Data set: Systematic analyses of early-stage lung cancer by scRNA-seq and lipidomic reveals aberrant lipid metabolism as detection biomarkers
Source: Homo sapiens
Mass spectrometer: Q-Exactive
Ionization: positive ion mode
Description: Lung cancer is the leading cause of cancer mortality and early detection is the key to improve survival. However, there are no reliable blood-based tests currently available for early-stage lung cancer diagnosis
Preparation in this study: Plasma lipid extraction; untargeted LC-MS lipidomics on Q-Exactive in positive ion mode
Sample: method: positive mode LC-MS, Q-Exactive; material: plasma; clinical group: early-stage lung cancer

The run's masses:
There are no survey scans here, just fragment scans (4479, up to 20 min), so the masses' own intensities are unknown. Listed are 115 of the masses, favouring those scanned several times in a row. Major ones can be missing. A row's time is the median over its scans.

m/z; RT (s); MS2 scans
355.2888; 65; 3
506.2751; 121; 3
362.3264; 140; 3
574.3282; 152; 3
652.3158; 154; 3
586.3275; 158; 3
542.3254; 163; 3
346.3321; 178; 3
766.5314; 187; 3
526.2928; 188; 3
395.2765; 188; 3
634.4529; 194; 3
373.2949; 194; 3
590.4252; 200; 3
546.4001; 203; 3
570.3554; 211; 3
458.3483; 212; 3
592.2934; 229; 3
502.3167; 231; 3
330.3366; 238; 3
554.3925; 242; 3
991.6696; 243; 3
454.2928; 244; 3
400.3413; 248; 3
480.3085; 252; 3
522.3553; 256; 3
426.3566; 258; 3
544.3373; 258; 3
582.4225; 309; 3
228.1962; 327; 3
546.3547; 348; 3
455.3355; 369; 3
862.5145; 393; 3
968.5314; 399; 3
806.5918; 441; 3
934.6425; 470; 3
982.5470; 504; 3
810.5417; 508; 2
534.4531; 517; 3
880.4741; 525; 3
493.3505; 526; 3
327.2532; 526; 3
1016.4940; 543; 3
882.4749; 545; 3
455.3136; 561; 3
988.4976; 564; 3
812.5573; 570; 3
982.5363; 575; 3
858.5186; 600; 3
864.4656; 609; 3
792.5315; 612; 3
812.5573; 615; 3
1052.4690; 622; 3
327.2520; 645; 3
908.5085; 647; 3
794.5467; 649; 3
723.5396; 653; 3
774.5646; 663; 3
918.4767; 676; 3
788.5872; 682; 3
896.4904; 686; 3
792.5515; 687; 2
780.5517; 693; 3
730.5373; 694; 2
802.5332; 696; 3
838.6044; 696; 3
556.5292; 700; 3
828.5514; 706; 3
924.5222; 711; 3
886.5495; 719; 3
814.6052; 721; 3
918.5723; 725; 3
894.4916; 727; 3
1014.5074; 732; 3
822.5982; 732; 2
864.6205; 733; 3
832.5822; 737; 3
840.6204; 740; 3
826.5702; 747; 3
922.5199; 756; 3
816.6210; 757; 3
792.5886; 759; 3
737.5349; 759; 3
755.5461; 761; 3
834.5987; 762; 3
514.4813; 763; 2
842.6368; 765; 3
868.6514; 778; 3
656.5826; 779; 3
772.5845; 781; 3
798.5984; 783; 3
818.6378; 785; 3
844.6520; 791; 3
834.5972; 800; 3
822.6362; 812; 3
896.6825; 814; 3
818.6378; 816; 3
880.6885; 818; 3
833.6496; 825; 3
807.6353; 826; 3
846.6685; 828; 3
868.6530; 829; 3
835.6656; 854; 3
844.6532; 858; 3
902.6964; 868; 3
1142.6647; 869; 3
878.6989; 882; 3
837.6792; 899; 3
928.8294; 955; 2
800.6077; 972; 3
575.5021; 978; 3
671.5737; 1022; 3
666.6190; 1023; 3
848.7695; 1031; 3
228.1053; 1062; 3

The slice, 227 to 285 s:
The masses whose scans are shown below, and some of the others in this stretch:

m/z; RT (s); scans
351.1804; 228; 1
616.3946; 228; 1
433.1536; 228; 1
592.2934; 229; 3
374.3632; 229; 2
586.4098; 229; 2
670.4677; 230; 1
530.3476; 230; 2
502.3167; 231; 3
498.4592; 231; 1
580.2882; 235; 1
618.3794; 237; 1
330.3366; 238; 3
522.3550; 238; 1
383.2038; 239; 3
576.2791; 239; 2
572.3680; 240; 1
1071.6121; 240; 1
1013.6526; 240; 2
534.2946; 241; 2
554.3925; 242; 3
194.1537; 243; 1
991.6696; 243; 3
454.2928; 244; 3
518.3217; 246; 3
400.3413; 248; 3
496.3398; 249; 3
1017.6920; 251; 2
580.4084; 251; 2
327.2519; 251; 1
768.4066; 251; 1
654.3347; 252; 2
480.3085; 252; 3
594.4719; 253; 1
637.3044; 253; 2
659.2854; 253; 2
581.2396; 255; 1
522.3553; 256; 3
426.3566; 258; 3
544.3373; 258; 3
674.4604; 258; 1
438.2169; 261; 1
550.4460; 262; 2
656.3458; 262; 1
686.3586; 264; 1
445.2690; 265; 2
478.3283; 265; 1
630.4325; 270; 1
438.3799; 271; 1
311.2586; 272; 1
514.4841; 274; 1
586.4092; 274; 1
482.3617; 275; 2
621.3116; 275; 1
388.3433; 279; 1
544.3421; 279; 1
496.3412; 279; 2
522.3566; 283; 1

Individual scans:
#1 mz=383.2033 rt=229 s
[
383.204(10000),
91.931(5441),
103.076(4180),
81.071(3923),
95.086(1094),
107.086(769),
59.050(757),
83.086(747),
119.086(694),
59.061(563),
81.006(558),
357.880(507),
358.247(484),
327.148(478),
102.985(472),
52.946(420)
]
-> Ion formula probably C18H32NaO7+. This scan alone may not settle the call. Confidence 0.79.
Peak assignments:
59.050 C3H7O+
81.071 C6H9+
83.086 C6H11+
95.086 C7H11+
103.076 C5H11O2+
107.086 C8H11+
119.086 C9H11+
383.204 C18H32NaO7+ (precursor)

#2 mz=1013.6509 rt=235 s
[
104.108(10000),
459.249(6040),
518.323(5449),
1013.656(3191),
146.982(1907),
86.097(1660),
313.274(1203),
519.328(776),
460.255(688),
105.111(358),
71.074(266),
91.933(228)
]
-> Ion formula C48H100N2NaO14P2+; adduct and structure open. Confidence 0.99.
Peak assignments:
86.097 C5H12N+
104.108 C5H14NO+
1013.656 C48H100N2NaO14P2+ (precursor)

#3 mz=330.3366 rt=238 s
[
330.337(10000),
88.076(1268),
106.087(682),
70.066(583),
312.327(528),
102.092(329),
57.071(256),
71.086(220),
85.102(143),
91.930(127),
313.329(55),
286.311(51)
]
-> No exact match. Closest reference: Lauryldiethanolamine, CCCCCCCCCCCCN(CCO)CCO ([M+H]+ 274.2741), shifted by +56.0626 (+C4H8). 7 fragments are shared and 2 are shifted. That gives C20H43NO2 ([M+H]+). Reads as C4H8 more (longer chain). The formula is firmer than the structure.
Peak assignments:
57.071 C4H9+
70.066 C4H8N+
71.086 C5H11+
85.102 C6H13+
88.076 C4H10NO+
102.092 C5H12NO+
106.087 C4H12NO2+
286.311 C18H40NO+ (C2H4O lost)
312.327 C20H42NO+ (H2O lost)
330.337 C20H44NO2+ (precursor)

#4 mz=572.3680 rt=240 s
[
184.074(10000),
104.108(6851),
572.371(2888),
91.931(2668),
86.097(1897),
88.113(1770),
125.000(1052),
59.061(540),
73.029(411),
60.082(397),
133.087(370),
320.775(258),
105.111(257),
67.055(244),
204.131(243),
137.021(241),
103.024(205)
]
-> Level 3: LPC 22:4 | C30H54NO7P | [M+H]+.
Peak assignments:
73.029 C3H5O2+
86.097 C5H12N+
88.113 C5H14N+
104.108 C5H14NO+
125.000 C2H6O4P+
184.074 C5H15NO4P+
572.371 C30H55NO7P+ (precursor)

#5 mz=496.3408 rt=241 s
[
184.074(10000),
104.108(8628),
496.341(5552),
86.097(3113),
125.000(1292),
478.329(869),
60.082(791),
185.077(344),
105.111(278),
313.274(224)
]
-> [M+H]+ of LPC 16:0, C24H50NO7P (rule-based lipid annotation).
Peak assignments:
60.082 C3H10N+
86.097 C5H12N+
104.108 C5H14NO+
125.000 C2H6O4P+
184.074 C5H15NO4P+
478.329 C24H49NO6P+ (H2O lost)
496.341 C24H51NO7P+ (precursor)

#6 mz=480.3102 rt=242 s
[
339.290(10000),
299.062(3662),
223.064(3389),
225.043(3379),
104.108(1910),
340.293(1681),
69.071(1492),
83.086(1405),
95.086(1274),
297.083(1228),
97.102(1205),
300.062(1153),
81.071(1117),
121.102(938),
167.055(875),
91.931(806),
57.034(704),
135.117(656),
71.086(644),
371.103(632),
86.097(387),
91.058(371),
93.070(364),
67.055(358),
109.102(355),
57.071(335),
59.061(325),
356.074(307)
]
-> lysophosphatidylethanolamine; LPE 18:1; C23H46NO7P; [M+H]+.
Peak assignments:
57.034 C3H5O+
69.071 C5H9+
71.086 C5H11+
81.071 C6H9+
83.086 C6H11+
95.086 C7H11+
97.102 C7H13+
121.102 C9H13+
135.117 C10H15+
339.290 C21H39O3+

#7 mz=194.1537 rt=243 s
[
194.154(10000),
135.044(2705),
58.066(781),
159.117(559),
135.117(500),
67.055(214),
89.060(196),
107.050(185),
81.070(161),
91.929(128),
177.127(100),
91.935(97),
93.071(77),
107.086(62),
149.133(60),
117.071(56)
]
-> C12H20NO+; most likely C12H19NO as [M+H]+. No structure assigned.

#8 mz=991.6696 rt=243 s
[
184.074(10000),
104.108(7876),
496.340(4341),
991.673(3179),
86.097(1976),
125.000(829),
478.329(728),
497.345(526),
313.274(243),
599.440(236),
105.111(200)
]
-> Ion formula C48H101N2O14P2+; adduct and structure open. Confidence 0.98. Class: Glycerophospholipids.
Peak assignments:
86.097 C5H12N+
104.108 C5H14NO+
125.000 C2H6O4P+
184.074 C5H15NO4P+
478.329 C24H49NO6P+
496.340 C24H51NO7P+
991.673 C48H101N2O14P2+ (precursor)

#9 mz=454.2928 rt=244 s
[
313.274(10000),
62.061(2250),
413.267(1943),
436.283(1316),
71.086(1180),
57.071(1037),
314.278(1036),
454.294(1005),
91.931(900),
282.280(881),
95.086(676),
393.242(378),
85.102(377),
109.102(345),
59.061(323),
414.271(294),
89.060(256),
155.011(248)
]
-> [M+H]+ of LPE 16:0, C21H44NO7P (rule-based lipid annotation).
Peak assignments:
57.071 C4H9+
62.061 C2H8NO+
71.086 C5H11+
95.086 C7H11+
282.280 C18H36NO+
313.274 C19H37O3+
413.267 C19H42O7P+ (C2H3N lost)
436.283 C21H43NO6P+ (H2O lost)
454.294 C21H45NO7P+ (precursor)

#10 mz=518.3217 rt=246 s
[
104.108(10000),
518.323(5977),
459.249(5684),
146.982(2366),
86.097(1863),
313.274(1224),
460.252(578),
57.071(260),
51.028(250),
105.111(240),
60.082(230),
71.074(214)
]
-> Lipid LPC 16:0 (C24H50NO7P, [M+Na]+), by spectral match. Branching and the place of the chain on the backbone are not determined.
Peak assignments:
57.071 C4H9+
60.082 C3H10N+
86.097 C5H12N+
104.108 C5H14NO+
146.982 C2H5NaO4P+
313.274 C19H37O3+
459.249 C21H41NaO7P+ (C3H9N lost)
518.323 C24H50NNaO7P+ (precursor)

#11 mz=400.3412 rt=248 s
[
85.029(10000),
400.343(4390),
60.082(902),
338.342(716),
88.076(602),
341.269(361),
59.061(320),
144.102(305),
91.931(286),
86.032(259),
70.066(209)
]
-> Ion formula C23H46NO4+; adduct and structure open. Confidence 1.00. Class: Fatty Acyls.
Peak assignments:
60.082 C3H10N+
85.029 C4H5O2+
88.076 C4H10NO+
338.342 C22H44NO+ (CH2O3 lost)
400.343 C23H46NO4+ (precursor)

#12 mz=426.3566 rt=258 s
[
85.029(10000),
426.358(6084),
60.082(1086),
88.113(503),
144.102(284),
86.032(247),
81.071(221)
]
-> Ion formula C25H48NO4+; adduct and structure open. Confidence 1.00.
Peak assignments:
60.082 C3H10N+
85.029 C4H5O2+
88.113 C5H14N+
426.358 C25H48NO4+ (precursor)

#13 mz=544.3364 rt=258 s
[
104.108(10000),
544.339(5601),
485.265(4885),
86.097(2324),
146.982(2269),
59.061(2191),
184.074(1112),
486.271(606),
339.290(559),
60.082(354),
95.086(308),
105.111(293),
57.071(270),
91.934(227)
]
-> LPC 18:1, C26H52NO7P, [M+Na]+ (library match).
Peak assignments:
86.097 C5H12N+
95.086 C7H11+
104.108 C5H14NO+
146.982 C2H5NaO4P+
485.265 C23H43NaO7P+ (C3H9N lost)
544.339 C26H52NNaO7P+ (precursor)

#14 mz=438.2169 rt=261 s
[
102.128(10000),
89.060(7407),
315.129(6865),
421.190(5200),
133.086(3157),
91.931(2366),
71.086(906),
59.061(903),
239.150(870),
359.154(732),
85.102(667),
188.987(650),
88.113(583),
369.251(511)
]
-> Ion formula C21H38Cl2NO4+; adduct and structure open. Confidence 0.91.
Peak assignments:
71.086 C5H11+
85.102 C6H13+
188.987 C8H7Cl2O+
359.154 C19H29Cl2O2+
421.190 C21H35Cl2O4+ (NH3 lost)

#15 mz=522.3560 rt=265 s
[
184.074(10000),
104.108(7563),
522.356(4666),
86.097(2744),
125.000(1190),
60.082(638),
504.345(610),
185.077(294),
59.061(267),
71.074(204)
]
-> Comes out with scan 13, and the two masses fit one molecule, C26H52NO7P, as [M+Na]+ there and [M+H]+ here. lysophosphatidylcholine; LPC 18:1; C26H52NO7P; [M+H]+. Double-bond position and branching are not determined.
Peak assignments:
60.082 C3H10N+
86.097 C5H12N+
104.108 C5H14NO+
125.000 C2H6O4P+
184.074 C5H15NO4P+
504.345 C26H51NO6P+ (H2O lost)
522.356 C26H53NO7P+ (precursor)

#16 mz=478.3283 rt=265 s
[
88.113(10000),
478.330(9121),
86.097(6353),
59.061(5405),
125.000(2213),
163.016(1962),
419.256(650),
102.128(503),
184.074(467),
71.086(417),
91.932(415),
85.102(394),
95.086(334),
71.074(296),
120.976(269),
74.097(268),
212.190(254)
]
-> Lipid LPC 16:0 (C24H50NO7P, [M+H-H2O]+); chains and positions are not fixed. Confidence 0.90.
Peak assignments:
71.086 C5H11+
86.097 C5H12N+
88.113 C5H14N+
102.128 C6H16N+
125.000 C2H6O4P+
163.016 C5H8O4P+
184.074 C5H15NO4P+
419.256 C21H40O6P+ (C3H9N lost)
478.330 C24H49NO6P+ (precursor)

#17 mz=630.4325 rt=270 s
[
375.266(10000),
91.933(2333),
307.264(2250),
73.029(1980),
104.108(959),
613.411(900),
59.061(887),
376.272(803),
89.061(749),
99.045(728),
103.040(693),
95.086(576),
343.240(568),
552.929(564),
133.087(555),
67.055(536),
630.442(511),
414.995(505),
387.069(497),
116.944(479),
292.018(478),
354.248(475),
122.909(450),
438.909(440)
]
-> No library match. No formula scored well. Low-mass fragments fit 104.108 C5H14NO+, 103.040 C4H7O3+, 99.045 C5H7O2+, 95.086 C7H11+, 89.061 C4H9O2+, 73.029 C3H5O2+, 67.055 C5H7+, 59.061 C2H7N2+.

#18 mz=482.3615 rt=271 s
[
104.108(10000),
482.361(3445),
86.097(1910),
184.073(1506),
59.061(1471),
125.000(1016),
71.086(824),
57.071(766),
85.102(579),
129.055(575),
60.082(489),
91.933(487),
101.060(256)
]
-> C24H52NO6P, seen as [M+H]+: LPC O-16:0.
Peak assignments:
57.071 C4H9+
60.082 C3H10N+
71.086 C5H11+
85.102 C6H13+
86.097 C5H12N+
104.108 C5H14NO+
125.000 C2H6O4P+
184.073 C5H15NO4P+
482.361 C24H53NO6P+ (precursor)

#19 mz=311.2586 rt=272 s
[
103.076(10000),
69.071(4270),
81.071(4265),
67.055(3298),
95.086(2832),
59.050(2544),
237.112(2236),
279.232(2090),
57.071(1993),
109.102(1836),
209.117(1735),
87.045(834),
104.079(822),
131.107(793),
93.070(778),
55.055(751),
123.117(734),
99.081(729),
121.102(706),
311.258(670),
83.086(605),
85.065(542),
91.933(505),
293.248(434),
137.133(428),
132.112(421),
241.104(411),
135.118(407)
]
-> Ion formula C19H35O3+; adduct and structure open. Confidence 0.99.
Peak assignments:
55.055 C4H7+
57.071 C4H9+
59.050 C3H7O+
67.055 C5H7+
69.071 C5H9+
81.071 C6H9+
83.086 C6H11+
85.065 C5H9O+
87.045 C4H7O2+
93.070 C7H9+
95.086 C7H11+
99.081 C6H11O+
103.076 C5H11O2+
109.102 C8H13+
121.102 C9H13+
123.117 C9H15+
131.107 C7H15O2+
135.118 C10H15+
137.133 C10H17+
279.232 C18H31O2+ (CH4O lost)
293.248 C19H33O2+ (H2O lost)
311.258 C19H35O3+ (precursor)

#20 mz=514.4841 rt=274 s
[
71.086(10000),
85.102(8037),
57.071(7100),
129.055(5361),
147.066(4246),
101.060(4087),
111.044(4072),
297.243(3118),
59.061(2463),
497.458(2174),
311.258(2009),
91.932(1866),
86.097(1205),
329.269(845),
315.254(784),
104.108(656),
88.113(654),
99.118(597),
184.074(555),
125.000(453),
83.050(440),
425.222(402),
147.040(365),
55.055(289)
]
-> Ion formula C31H64NO4+; adduct and structure open. Confidence 1.00.
Peak assignments:
57.071 C4H9+
71.086 C5H11+
83.050 C5H7O+
85.102 C6H13+
99.118 C7H15+
101.060 C5H9O2+
111.044 C6H7O2+
129.055 C6H9O3+
147.066 C6H11O4+
315.254 C18H35O4+
329.269 C19H37O4+
497.458 C31H61O4+ (NH3 lost)

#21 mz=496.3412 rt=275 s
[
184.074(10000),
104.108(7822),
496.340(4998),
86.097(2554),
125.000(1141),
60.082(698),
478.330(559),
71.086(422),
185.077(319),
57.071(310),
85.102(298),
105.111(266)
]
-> Fragments are those of a lysophosphatidylcholine. Mass fits LPC 16:0, C24H50NO7P, as [M+H]+.
Peak assignments:
60.082 C3H10N+
71.086 C5H11+
86.097 C5H12N+
104.108 C5H14NO+
125.000 C2H6O4P+
184.074 C5H15NO4P+
478.330 C24H49NO6P+ (H2O lost)
496.340 C24H51NO7P+ (precursor)

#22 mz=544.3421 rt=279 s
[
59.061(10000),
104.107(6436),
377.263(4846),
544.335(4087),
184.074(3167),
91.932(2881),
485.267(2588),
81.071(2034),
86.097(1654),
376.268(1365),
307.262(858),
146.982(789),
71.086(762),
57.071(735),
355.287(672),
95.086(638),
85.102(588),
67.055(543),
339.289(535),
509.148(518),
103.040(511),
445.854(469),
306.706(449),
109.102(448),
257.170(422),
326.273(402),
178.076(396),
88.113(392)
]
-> Ion formula probably C28H51NO7P+. This scan alone may not settle the call. Confidence 0.71.
Peak assignments:
57.071 C4H9+
67.055 C5H7+
71.086 C5H11+
81.071 C6H9+
85.102 C6H13+
86.097 C5H12N+
95.086 C7H11+
103.040 C4H7O3+
104.107 C5H14NO+
109.102 C8H13+
184.074 C5H15NO4P+
326.273 C19H36NO3+
339.289 C21H39O3+
355.287 C21H39O4+
376.268 C26H34NO+
485.267 C25H42O7P+ (C3H9N lost)

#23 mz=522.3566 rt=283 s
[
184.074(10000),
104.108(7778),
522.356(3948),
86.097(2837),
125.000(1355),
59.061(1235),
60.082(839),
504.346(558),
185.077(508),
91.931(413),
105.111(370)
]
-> LPC 18:1, C26H52NO7P, [M+H]+; lysophosphatidylcholine by its class-specific fragments.
Peak assignments:
60.082 C3H10N+
86.097 C5H12N+
104.108 C5H14NO+
125.000 C2H6O4P+
184.074 C5H15NO4P+
504.346 C26H51NO6P+ (H2O lost)
522.356 C26H53NO7P+ (precursor)

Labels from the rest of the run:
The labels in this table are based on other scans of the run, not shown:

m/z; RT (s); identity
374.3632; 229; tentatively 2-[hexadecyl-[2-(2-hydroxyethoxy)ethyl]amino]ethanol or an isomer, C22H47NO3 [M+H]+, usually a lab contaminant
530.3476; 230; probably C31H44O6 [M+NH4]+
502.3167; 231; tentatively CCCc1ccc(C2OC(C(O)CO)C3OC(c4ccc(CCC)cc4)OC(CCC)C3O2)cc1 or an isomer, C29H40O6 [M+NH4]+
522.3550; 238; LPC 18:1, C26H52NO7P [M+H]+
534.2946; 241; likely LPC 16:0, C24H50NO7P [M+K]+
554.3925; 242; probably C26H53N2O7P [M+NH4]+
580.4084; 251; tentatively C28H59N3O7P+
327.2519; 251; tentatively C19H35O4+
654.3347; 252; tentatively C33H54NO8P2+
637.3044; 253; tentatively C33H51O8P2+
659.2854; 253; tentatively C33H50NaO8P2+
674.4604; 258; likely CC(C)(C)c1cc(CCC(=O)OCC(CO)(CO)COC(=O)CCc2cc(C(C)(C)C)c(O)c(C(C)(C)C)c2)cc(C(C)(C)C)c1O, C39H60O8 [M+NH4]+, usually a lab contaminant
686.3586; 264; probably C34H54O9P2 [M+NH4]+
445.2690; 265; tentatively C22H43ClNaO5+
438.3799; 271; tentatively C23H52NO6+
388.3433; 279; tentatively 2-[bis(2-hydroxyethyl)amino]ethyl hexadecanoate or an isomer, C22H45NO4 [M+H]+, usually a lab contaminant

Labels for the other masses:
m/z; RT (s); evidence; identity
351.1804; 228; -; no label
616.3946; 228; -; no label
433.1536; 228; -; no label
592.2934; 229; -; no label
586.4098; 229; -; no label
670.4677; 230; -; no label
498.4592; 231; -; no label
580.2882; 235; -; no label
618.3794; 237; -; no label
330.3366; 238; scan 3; probably C20H43NO2 [M+H]+
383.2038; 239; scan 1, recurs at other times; tentatively C18H32NaO7+ (perhaps background, or a peak's tail)
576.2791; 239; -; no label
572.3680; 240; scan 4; LPC 22:4, C30H54NO7P [M+H]+
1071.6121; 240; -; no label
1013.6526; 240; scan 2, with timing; probably [2M+Na]+ of the molecule that gives 534.2946 (likely LPC 16:0)
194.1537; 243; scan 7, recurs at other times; probably C12H19NO [M+H]+ (perhaps background, or a peak's tail)
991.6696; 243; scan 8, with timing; probably [2M+H]+ of the molecule that gives 534.2946 (likely LPC 16:0)
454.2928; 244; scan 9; LPE 16:0, C21H44NO7P [M+H]+
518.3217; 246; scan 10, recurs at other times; putatively LPC 16:0, C24H50NO7P [M+Na]+ (perhaps background, or a peak's tail)
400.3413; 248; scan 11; C23H46NO4+
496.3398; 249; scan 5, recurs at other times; LPC 16:0, C24H50NO7P [M+H]+ (perhaps background, or a peak's tail)
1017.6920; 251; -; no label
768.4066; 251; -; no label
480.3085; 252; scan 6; LPE 18:1, C23H46NO7P [M+H]+
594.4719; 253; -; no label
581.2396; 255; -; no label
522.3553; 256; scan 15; LPC 18:1, C26H52NO7P [M+H]+
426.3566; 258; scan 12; C25H48NO4+
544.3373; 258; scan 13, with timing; probably [M+Na]+ of the molecule that gives 522.3553 (LPC 18:1)
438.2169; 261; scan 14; C21H38Cl2NO4+
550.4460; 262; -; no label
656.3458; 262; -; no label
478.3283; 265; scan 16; LPC 16:0, C24H50NO7P [M+H-H2O]+
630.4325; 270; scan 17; no label
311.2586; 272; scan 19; C19H35O3+
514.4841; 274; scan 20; C31H64NO4+
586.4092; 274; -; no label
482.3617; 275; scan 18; putatively LPC O-16:0, C24H52NO6P [M+H]+
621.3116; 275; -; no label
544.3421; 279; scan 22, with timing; tentatively C28H51NO7P+, though it may just be [M+Na]+ of the molecule that gives 522.3566 (LPC 18:1)
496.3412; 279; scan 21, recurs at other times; LPC 16:0, C24H50NO7P [M+H]+ (perhaps background, or a peak's tail)
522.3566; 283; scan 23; LPC 18:1, C26H52NO7P [M+H]+

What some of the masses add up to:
- At 241 s, 3 masses probably come from one molecule, likely LPC 16:0 (C24H50NO7P): 534.2946 [M+K]+, 991.6696 [2M+H]+ and 1013.6526 [2M+Na]+.
- At 256 s, 2 masses probably come from one molecule, LPC 18:1 (C26H52NO7P): 522.3553 [M+H]+ and 544.3373 [M+Na]+.